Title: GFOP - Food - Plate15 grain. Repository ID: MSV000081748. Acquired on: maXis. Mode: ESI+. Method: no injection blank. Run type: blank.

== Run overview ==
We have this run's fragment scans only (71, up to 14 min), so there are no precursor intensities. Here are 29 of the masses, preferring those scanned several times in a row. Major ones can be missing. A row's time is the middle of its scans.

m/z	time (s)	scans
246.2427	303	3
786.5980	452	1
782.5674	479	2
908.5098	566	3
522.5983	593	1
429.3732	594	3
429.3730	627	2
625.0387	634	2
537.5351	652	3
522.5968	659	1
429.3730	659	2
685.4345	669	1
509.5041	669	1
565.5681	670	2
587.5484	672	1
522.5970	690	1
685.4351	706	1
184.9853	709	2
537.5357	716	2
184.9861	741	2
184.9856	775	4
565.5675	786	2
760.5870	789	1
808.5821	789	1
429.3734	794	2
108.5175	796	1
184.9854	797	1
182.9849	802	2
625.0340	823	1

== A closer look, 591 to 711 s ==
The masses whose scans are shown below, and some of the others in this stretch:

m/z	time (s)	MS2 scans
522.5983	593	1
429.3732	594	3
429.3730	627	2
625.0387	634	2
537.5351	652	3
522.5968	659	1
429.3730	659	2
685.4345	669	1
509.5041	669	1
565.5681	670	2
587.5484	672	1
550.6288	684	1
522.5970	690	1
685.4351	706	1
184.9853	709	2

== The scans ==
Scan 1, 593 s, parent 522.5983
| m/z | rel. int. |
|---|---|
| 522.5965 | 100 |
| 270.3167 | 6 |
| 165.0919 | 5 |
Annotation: Ion formula C36H76N+; adduct and structure open. A better scan would help confirm this.
Assigned peaks: 270.3167 C18H40N+ | 522.5965 C36H76N+ (precursor)

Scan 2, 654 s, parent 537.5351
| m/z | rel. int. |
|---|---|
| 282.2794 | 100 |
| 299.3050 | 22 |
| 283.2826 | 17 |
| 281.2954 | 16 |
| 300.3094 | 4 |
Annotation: [M+H]+ of C34H68N2O2; a weak lead is N-[2-(hexadecanoylamino)ethyl]hexadecanamide, CCCCCCCCCCCCCCCC(=O)NCCNC(=O)CCCCCCCCCCCCCCC or something close to it.
Assigned peaks: 281.2954 C18H37N2+ | 282.2794 C18H36NO+ | 299.3050 C18H39N2O+

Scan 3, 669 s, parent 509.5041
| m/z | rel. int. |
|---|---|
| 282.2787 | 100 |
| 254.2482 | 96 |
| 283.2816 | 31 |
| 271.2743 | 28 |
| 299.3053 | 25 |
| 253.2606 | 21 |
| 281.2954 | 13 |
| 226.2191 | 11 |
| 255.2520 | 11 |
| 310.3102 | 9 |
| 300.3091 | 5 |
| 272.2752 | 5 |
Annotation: [M+H]+ of C32H64N2O2; a weak lead is N-[2-(tetradecanoylamino)ethyl]hexadecanamide, CCCCCCCCCCCCCCCC(=O)NCCNC(=O)CCCCCCCCCCCCC or something close to it. Likely class: Fatty Acyls.
Assigned peaks: 254.2482 C16H32NO+ | 271.2743 C16H35N2O+ | 281.2954 C18H37N2+ | 282.2787 C18H36NO+ | 299.3053 C18H39N2O+ | 310.3102 C20H40NO+

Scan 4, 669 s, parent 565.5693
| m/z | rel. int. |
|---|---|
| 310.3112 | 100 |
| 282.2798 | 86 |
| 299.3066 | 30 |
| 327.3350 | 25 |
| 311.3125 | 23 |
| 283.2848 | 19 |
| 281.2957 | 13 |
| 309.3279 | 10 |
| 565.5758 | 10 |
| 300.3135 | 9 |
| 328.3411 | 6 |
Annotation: [M+H]+ of C36H72N2O2; a weak lead is N-[2-(hexadecanoylamino)ethyl]octadecanamide, CCCCCCCCCCCCCCCCCC(=O)NCCNC(=O)CCCCCCCCCCCCCCC or something close to it.
Ranked candidates for C36H72N2O2 [M+H]+: N-[2-(hexadecanoylamino)ethyl]octadecanamide, CCCCCCCCCCCCCCCCCC(=O)NCCNC(=O)CCCCCCCCCCCCCCC 43% | other 57%
Assigned peaks: 281.2957 C18H37N2+ | 282.2798 C18H36NO+ | 299.3066 C18H39N2O+ | 309.3279 C20H41N2+ | 310.3112 C20H40NO+

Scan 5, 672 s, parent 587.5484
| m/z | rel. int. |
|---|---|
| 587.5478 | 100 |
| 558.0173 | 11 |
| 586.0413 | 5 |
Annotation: Comes out with scan 4, and together they fit one molecule, C36H72N2O2, as [M+H]+ there and [M+Na]+ here. The ion is then C36H72N2NaO2+.

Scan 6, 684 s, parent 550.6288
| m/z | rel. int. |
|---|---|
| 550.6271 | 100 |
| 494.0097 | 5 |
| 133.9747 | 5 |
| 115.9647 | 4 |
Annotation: Likely inorganic or metal-containing ion.

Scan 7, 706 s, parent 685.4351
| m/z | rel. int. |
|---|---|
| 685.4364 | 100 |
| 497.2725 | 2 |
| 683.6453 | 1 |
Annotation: Best ion formula, uncertain: C42H63NaO4P+. This ion alone may not settle the call.

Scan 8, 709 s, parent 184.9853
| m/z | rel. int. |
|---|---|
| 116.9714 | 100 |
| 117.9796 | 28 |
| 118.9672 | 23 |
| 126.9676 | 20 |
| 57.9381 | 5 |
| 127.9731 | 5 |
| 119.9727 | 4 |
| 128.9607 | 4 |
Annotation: Likely inorganic or metal-containing ion.

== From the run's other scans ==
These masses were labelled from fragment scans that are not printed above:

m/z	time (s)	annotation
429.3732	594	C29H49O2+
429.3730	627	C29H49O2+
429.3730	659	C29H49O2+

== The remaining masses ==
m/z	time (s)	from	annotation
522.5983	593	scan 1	probably C36H76N+
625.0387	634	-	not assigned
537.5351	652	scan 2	tentatively N-[2-(hexadecanoylamino)ethyl]hexadecanamide or an isomer, C34H68N2O2 [M+H]+, usually a lab contaminant
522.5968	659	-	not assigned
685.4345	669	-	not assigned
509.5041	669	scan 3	tentatively N-[2-(tetradecanoylamino)ethyl]hexadecanamide or an isomer, C32H64N2O2 [M+H]+, usually a lab contaminant
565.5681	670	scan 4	tentatively N-[2-(hexadecanoylamino)ethyl]octadecanamide or an isomer, C36H72N2O2 [M+H]+, usually a lab contaminant
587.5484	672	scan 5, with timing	probably [M+Na]+ of the molecule that gives 565.5681 (tentatively N-[2-(hexadecanoylamino)ethyl]octadecanamide or an isomer), usually a lab contaminant
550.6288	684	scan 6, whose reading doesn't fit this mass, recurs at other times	not assigned (perhaps background, or a peak's tail)
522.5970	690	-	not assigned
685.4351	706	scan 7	tentatively C42H63NaO4P+
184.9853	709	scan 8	probably an inorganic or metal-containing ion

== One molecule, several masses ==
- At 670 s, 2 masses probably come from one molecule, tentatively N-[2-(hexadecanoylamino)ethyl]octadecanamide or an isomer (C36H72N2O2), usually a lab contaminant: 565.5681 [M+H]+ and 587.5484 [M+Na]+.